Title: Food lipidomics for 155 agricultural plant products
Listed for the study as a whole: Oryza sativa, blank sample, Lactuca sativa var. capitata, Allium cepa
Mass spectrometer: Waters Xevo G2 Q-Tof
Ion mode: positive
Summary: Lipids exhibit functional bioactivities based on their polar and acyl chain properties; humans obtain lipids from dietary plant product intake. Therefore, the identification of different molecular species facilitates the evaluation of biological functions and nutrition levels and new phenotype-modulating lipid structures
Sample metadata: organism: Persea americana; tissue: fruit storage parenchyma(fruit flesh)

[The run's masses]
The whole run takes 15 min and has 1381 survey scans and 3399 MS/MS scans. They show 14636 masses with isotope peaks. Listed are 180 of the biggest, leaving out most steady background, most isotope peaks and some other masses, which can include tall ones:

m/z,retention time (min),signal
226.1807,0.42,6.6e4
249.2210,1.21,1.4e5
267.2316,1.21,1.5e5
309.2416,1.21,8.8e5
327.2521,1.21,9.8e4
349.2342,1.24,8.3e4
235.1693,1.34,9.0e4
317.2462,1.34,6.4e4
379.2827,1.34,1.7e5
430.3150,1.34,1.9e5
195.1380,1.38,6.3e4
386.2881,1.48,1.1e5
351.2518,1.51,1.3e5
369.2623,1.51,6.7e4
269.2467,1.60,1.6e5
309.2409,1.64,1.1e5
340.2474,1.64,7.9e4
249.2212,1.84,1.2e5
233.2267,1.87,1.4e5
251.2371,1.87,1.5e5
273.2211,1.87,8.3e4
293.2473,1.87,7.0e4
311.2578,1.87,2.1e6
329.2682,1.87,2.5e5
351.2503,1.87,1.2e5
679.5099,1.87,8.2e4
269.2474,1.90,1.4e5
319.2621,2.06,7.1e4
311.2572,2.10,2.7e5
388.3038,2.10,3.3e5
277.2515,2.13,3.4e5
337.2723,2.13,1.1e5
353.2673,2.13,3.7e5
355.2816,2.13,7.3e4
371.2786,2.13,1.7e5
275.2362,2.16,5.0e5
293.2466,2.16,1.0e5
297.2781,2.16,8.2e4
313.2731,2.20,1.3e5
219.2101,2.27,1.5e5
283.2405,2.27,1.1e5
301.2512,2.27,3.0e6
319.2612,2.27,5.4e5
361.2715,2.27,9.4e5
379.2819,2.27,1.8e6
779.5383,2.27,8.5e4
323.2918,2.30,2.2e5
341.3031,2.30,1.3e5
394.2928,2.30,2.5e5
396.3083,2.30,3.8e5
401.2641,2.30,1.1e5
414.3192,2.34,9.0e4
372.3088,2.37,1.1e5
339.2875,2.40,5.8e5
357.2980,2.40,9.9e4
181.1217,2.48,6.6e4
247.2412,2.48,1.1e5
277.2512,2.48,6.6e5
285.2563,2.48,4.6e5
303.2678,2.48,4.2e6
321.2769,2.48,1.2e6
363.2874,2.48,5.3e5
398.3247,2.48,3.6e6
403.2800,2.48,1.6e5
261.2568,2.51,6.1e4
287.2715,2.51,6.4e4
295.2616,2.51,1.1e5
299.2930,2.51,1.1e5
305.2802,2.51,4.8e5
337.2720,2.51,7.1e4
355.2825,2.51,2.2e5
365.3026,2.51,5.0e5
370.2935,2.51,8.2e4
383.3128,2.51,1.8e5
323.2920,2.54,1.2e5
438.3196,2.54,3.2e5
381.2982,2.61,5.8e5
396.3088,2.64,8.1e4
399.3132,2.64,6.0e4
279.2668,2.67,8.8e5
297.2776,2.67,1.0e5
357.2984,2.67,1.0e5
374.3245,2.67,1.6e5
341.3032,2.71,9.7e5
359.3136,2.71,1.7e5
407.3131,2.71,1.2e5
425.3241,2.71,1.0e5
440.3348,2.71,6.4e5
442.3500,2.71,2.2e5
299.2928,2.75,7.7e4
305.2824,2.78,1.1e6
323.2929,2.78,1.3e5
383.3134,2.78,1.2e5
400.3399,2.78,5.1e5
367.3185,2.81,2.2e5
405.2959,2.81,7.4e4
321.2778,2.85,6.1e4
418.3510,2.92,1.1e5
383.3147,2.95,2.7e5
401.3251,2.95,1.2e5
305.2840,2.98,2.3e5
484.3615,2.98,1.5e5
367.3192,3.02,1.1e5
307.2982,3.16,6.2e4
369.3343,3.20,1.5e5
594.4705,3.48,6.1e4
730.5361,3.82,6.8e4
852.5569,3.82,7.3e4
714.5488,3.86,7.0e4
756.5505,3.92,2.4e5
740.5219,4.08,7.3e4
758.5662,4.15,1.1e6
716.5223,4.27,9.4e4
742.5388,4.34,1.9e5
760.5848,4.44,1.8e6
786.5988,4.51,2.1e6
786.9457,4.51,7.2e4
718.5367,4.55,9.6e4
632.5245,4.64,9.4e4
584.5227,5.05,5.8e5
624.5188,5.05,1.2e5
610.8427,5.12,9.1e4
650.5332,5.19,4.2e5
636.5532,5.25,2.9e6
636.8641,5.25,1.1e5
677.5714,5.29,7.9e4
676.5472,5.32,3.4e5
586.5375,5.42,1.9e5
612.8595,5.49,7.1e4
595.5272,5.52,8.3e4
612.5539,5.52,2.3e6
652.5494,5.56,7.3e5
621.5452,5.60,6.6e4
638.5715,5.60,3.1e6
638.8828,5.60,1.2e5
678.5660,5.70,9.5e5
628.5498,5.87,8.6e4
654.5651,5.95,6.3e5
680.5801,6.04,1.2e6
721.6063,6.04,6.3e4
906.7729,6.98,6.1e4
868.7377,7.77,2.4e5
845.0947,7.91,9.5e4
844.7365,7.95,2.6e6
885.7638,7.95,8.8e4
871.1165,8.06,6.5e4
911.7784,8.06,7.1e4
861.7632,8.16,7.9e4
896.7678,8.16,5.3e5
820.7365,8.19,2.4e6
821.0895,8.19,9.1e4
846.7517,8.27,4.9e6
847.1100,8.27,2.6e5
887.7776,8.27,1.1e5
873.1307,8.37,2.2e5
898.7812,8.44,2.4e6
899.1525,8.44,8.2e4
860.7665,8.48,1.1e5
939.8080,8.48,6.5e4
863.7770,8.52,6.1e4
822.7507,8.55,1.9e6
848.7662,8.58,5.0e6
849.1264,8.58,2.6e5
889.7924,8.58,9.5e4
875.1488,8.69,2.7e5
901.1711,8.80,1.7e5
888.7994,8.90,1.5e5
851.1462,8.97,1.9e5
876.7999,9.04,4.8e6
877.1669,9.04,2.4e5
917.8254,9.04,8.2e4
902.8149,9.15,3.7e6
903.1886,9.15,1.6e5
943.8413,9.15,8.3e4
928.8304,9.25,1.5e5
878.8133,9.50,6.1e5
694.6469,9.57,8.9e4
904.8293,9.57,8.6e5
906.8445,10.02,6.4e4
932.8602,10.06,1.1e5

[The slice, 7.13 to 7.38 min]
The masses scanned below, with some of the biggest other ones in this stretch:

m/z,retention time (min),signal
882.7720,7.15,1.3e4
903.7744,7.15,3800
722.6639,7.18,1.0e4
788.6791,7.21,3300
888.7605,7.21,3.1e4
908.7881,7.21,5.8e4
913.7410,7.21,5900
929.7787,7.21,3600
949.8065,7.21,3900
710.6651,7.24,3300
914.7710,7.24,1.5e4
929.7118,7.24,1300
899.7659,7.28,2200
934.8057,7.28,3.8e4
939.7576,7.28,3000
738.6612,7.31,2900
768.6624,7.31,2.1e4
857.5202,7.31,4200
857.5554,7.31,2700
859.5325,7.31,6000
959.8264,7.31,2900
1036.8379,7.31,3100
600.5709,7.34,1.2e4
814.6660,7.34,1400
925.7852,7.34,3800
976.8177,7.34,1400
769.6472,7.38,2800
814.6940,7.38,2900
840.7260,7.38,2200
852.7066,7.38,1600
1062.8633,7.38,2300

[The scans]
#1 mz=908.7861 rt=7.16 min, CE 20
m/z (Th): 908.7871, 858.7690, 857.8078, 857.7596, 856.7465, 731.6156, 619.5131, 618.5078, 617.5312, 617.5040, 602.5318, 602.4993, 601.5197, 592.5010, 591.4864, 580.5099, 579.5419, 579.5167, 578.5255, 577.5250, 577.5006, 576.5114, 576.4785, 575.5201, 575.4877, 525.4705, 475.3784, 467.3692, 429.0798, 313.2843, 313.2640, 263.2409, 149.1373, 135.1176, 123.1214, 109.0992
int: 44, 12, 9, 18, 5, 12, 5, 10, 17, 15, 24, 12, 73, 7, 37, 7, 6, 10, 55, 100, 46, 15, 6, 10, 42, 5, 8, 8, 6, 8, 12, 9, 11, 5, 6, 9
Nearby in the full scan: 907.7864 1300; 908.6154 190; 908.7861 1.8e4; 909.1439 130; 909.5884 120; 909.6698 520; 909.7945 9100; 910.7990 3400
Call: Ion formula probably C55H106NO8+.

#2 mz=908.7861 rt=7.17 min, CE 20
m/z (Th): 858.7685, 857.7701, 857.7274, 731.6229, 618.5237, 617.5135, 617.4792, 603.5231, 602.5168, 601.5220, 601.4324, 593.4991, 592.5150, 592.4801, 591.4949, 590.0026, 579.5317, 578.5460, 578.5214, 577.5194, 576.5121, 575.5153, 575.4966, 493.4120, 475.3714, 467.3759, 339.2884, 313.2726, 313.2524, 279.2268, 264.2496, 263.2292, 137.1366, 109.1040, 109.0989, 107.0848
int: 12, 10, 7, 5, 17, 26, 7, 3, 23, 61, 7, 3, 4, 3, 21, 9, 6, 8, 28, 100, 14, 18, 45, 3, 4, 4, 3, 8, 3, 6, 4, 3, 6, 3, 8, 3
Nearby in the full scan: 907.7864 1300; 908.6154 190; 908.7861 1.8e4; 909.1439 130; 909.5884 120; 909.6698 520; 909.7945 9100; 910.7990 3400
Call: [M+NH4]+ of C55H102O8. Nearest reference: TG 52:2;O2; the fit is partial. Only the total of carbons and double bonds is known. (triacylglycerol).
Peaks: 618.5237 C39H70O5+• | 579.5317 C37H71O4+ | 577.5194 C37H69O4+ | 576.5121 C37H68O4+• | 339.2884 C21H39O3+ | 313.2726 C19H37O3+

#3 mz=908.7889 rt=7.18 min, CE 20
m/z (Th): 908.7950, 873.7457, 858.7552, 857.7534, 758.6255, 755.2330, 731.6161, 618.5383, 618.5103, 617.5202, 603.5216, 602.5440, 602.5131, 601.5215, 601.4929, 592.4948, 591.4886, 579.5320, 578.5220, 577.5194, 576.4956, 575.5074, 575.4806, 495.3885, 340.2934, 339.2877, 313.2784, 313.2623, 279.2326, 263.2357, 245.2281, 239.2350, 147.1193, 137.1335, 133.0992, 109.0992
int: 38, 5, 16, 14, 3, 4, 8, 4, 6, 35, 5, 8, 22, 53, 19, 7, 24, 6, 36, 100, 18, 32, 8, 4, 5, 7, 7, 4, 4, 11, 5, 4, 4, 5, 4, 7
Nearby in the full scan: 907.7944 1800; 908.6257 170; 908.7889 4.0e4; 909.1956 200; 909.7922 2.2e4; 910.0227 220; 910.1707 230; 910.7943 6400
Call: Ion formula probably C55H106NO8+. This scan alone may not settle the call. Confidence 0.79.
Peaks: 908.7950 C55H106NO8+ precursor | 858.7552 C54H100NO6+ | 603.5216 C35H71O7+ | 591.4886 C36H65NO5+• | 579.5320 C37H71O4+ | 577.5194 C37H69O4+ | 495.3885 C26H55O8+ | 339.2877 C21H39O3+ | 279.2326 C18H31O2+ | 263.2357 C18H31O+ | 245.2281 C18H29+ | 137.1335 C10H17+

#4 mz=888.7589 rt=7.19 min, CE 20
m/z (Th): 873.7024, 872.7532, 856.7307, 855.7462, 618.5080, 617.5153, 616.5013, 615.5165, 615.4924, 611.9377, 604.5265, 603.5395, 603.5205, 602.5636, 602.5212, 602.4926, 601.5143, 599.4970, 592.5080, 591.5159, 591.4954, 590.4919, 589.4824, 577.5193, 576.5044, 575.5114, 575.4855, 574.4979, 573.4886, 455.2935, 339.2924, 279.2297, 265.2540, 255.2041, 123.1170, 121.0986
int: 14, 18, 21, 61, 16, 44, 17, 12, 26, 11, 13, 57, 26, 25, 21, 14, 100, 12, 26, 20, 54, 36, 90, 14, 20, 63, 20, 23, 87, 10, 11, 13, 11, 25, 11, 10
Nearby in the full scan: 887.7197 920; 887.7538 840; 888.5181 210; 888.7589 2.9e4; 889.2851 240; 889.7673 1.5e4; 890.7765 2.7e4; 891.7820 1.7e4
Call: The ion is C53H103NNaO7+. Another ion of the same compound would help confirm this. Confidence 0.95.
Peaks: 618.5080 C36H69NNaO5+ | 617.5153 C37H70NaO5+ | 615.5165 C36H71O7+ | 615.4924 C37H68NaO5+ | 603.5205 C35H71O7+ | 601.5143 C37H70NaO4+ | 599.4970 C37H68NaO4+ | 592.5080 C37H68O5+• | 591.5159 C34H71O7+ | 589.4824 C35H66NaO5+ | 575.4855 C33H67O7+ | 573.4886 C35H66NaO4+ | 339.2924 C24H37N+• | 279.2297 C16H32NaO2+ | 265.2540 C18H33O+

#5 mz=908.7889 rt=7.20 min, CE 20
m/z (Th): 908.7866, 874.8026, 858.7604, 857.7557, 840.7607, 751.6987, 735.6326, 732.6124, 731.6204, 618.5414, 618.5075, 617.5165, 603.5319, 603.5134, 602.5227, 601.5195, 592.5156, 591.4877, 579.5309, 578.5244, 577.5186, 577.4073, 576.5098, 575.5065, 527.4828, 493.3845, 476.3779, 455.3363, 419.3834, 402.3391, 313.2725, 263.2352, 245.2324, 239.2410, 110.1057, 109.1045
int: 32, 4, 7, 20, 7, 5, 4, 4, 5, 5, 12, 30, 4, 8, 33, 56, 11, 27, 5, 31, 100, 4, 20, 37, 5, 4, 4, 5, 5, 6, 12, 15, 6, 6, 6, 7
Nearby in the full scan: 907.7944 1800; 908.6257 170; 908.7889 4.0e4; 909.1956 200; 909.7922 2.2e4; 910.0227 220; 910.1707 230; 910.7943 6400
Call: The ion is C55H106NO8+. Confidence 0.98. Class: Glycerolipids.
Peaks: 908.7866 C55H106NO8+ precursor | 840.7607 C51H102NO7+ (loss of C4H4O) | 603.5319 C39H71O4+ | 592.5156 C33H70NO7+ | 591.4877 C36H65NO5+• | 579.5309 C37H71O4+ | 577.5186 C37H69O4+ | 576.5098 C37H68O4+• | 575.5065 C37H67O4+ | 493.3845 C37H49+ | 455.3363 C26H47O6+ | 402.3391 C26H44NO2+ | 313.2725 C19H37O3+

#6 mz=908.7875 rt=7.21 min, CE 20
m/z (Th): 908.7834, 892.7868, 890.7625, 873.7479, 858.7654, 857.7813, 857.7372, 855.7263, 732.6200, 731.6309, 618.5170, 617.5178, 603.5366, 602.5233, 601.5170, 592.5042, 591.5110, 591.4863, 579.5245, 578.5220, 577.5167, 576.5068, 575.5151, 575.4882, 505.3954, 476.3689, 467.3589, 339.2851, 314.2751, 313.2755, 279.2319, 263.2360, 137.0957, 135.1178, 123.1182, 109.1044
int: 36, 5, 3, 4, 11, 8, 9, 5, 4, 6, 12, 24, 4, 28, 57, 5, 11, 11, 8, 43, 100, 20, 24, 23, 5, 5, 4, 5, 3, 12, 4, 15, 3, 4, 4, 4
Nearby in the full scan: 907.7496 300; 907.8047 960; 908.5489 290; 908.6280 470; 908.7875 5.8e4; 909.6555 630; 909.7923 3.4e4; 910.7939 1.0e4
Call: Ion formula probably C55H106NO8+. This scan alone may not settle the call. Confidence 0.79.
Peaks: 908.7834 C55H106NO8+ precursor | 577.5167 C37H69O4+ | 575.4882 C33H67O7+ | 313.2755 C19H37O3+ | 279.2319 C18H31O2+ | 263.2360 C18H31O+

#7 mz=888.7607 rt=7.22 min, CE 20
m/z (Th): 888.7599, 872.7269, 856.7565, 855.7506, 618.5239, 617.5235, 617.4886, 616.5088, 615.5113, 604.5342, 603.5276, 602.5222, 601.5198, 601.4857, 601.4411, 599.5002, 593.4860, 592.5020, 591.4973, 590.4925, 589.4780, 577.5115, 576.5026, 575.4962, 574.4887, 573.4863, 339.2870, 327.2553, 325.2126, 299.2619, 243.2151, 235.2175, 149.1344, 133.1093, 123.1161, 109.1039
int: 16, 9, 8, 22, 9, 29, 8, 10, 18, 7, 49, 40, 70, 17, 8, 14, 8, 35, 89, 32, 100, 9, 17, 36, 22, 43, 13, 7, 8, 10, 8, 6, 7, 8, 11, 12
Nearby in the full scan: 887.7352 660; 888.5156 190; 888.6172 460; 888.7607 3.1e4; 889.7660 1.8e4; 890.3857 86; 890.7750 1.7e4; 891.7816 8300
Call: Ion formula probably C55H102NO7+. This scan alone may not settle the call.

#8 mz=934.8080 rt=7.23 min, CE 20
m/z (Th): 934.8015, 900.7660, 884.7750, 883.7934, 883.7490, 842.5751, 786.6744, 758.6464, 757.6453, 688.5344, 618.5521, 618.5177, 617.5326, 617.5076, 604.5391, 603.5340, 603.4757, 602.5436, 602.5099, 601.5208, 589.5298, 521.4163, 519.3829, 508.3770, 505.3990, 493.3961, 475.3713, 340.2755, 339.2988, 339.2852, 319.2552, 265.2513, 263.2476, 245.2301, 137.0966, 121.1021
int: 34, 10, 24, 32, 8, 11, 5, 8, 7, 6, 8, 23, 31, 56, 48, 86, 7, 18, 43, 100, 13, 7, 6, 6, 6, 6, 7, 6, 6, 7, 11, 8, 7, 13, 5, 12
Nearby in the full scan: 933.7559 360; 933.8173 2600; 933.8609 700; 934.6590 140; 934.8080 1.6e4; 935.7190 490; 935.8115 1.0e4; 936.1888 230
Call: The ion is C57H108NO8+. Confidence 0.96. Class: Glycerolipids. This scan alone may not settle the call.
Peaks: 934.8015 C57H108NO8+ precursor | 900.7660 C56H102NO7+ | 884.7750 C56H102NO6+ | 758.6464 C44H88NO8+ (loss of C13H20) | 618.5177 C39H70O5+• | 617.5326 C36H73O7+ | 604.5391 C39H72O4+• | 603.5340 C39H71O4+ | 601.5208 C39H69O4+ | 508.3770 C33H50NO3+ | 265.2513 C18H33O+ | 137.0966 C9H13O+

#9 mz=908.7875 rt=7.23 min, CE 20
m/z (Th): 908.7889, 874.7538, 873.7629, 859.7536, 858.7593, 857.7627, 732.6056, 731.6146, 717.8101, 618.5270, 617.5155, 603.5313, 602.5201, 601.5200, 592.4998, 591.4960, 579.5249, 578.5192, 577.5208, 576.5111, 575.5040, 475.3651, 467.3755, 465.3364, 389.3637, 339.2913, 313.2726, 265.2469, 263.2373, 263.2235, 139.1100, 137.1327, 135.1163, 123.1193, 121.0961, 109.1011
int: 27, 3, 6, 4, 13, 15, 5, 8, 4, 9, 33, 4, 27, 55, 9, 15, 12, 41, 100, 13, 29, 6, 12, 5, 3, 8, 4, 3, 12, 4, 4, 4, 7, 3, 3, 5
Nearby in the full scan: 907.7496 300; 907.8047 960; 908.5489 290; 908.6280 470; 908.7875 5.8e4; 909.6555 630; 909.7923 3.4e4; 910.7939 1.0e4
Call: Level 3: C55H102O8 | [M+NH4]+ | TG 52:2;O2 or isomer. Compound class: triacylglycerol.
Peaks: 908.7889 C55H106NO8+ precursor | 618.5270 C35H72NO7+ | 577.5208 C37H69O4+ | 576.5111 C37H68O4+• | 575.5040 C37H67O4+ | 313.2726 C19H37O3+ | 263.2373 C18H31O+ | 109.1011 C8H13+

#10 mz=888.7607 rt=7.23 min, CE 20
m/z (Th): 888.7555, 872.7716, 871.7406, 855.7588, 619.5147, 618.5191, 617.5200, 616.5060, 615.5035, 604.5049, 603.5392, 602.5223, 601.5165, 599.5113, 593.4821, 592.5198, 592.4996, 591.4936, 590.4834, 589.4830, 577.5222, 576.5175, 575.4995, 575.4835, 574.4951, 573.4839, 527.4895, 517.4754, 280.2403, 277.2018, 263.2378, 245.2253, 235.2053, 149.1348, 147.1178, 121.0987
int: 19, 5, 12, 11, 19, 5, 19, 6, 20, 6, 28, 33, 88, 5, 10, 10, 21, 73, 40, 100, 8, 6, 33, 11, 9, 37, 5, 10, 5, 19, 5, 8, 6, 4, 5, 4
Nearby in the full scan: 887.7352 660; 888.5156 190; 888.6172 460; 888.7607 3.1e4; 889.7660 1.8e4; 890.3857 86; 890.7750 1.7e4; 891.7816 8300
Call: Ion formula probably C55H102NO7+.
Peaks: 888.7555 C55H102NO7+ precursor | 871.7406 C55H99O7+ (loss of NH3) | 619.5147 C38H69NO5+• | 601.5165 C39H69O4+ | 589.4830 C37H65O5+ | 577.5222 C37H69O4+ | 576.5175 C33H70NO6+ | 573.4839 C37H65O4+ | 277.2018 C14H29O5+ | 263.2378 C18H31O+ | 245.2253 C18H29+ | 235.2053 C16H27O+ | 147.1178 C11H15+

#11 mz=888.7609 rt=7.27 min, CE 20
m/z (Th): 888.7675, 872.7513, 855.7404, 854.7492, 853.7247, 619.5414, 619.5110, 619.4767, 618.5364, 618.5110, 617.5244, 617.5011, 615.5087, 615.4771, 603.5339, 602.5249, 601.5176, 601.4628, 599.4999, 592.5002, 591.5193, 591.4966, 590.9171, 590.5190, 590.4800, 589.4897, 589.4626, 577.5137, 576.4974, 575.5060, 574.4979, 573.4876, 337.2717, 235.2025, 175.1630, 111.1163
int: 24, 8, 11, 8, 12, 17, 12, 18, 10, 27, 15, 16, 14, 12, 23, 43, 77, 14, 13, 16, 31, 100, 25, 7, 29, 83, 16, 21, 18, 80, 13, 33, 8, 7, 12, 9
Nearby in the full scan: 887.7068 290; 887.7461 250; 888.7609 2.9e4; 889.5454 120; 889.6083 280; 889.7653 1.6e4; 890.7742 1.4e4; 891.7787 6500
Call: The ion is C53H103NNaO7+. Another ion of the same compound would help confirm this. Confidence 0.94.
Peaks: 888.7675 C53H103NNaO7+ precursor | 618.5110 C36H69NNaO5+ | 601.5176 C37H70NaO4+ | 599.4999 C37H68NaO4+ | 591.5193 C34H71O7+ | 577.5137 C35H70NaO4+ | 575.5060 C37H67O4+ | 573.4876 C35H66NaO4+ | 235.2025 C14H28NaO+ | 111.1163 C8H15+

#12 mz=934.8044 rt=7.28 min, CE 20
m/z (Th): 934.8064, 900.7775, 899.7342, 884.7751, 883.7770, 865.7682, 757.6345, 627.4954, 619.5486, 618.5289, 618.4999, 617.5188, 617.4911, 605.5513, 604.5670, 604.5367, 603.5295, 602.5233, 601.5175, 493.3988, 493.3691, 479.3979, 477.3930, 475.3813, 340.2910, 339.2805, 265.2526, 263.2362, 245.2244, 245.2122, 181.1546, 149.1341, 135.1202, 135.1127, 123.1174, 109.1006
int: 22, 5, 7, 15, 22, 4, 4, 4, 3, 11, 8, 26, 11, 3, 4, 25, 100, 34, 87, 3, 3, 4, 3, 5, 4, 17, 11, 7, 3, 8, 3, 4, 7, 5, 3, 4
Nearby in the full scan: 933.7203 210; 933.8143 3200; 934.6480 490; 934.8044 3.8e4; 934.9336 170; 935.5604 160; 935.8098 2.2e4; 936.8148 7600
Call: The ion is C57H108NO8+. Confidence 0.96. Class: Glycerolipids. This scan alone may not settle the call.
Peaks: 934.8064 C57H108NO8+ precursor | 884.7751 C56H102NO6+ | 618.5289 C35H72NO7+ | 604.5670 C39H74NO3+ | 601.5175 C39H69O4+ | 265.2526 C18H33O+ | 263.2362 C18H31O+ | 245.2122 C14H29O3+ | 109.1006 C8H13+

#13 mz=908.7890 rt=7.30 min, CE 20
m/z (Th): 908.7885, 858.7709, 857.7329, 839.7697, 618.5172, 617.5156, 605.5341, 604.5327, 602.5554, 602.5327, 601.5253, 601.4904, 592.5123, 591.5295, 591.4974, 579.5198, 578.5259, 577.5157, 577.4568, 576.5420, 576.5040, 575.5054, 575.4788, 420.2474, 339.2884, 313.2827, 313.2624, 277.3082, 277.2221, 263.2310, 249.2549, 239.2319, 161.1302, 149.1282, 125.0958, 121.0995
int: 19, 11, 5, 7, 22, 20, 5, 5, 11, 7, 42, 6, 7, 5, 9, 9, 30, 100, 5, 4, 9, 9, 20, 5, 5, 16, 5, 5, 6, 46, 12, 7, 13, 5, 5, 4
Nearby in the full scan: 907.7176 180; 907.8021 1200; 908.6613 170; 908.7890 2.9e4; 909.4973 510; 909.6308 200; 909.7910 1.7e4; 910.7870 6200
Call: The ion is C55H106NO8+. Confidence 0.90.
Peaks: 908.7885 C55H106NO8+ precursor | 858.7709 C51H104NO8+ (loss of C4H2) | 839.7697 C52H103O7+ (loss of C3H3NO) | 605.5341 C35H73O7+ | 604.5327 C38H70NO4+ | 602.5327 C35H72NO6+ | 592.5123 C33H70NO7+ | 591.4974 C37H67O5+ | 577.5157 C37H69O4+ | 575.5054 C37H67O4+ | 339.2884 C21H39O3+ | 125.0958 C8H13O+

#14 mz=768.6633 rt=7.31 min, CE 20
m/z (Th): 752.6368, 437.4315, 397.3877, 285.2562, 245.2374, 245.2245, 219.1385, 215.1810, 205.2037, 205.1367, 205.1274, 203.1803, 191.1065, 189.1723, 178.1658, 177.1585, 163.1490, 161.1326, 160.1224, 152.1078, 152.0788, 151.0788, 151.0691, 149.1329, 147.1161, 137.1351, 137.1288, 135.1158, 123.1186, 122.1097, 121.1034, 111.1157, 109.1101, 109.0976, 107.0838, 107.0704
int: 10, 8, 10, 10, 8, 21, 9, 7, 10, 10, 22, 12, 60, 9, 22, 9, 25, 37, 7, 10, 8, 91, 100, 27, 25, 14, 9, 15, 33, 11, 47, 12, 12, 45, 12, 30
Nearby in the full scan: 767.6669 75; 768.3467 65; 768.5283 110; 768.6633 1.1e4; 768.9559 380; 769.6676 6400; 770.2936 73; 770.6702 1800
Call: Ion formula probably C53H86NO2+. Some main peaks are unassigned, so the spectrum may be mixed.

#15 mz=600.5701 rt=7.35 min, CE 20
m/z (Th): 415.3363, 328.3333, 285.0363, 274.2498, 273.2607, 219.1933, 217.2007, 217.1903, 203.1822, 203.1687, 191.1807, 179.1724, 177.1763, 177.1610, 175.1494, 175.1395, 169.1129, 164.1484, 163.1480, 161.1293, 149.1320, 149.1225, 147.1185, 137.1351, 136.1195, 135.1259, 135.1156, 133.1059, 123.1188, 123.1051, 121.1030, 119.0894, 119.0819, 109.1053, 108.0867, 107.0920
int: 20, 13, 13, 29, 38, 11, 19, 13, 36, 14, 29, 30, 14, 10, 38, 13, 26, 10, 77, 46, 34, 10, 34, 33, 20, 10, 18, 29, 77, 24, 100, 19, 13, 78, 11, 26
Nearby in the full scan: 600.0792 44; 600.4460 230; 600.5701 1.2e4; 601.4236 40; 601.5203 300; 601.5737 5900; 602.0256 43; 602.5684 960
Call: Ion formula probably C40H74NO2+. Some main peaks are unassigned, so the spectrum may be mixed.

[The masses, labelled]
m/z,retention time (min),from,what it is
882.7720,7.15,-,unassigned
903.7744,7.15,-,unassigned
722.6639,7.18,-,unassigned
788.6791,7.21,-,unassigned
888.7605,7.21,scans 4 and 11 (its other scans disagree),probably C53H103NNaO7+
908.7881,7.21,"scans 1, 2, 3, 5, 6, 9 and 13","tentatively TG 52:2;O2 or an isomer, C55H102O8 [M+NH4]+"
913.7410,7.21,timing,probably [M+Na]+ of the molecule that gives 908.7881 (tentatively TG 52:2;O2 or an isomer)
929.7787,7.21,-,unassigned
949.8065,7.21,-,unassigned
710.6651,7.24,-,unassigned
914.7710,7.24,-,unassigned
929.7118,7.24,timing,probably [M+K]+ of the molecule that gives 908.7881 (tentatively TG 52:2;O2 or an isomer)
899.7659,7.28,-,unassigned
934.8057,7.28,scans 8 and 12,probably C57H108NO8+
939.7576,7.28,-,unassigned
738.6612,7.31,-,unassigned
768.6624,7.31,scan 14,tentatively C53H86NO2+ (the spectrum may be mixed)
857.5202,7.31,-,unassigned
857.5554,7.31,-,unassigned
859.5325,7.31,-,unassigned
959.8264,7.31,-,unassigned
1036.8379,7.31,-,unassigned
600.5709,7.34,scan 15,tentatively C40H74NO2+ (the spectrum may be mixed)
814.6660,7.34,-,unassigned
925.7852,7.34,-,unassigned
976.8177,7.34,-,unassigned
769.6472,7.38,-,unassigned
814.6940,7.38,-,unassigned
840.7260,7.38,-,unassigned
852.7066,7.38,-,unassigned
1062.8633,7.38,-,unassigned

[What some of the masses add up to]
- At 7.21 min, 3 masses probably come from one molecule, tentatively TG 52:2;O2 or an isomer (C55H102O8): 908.7881 [M+NH4]+, 913.7410 [M+Na]+ and 929.7118 [M+K]+.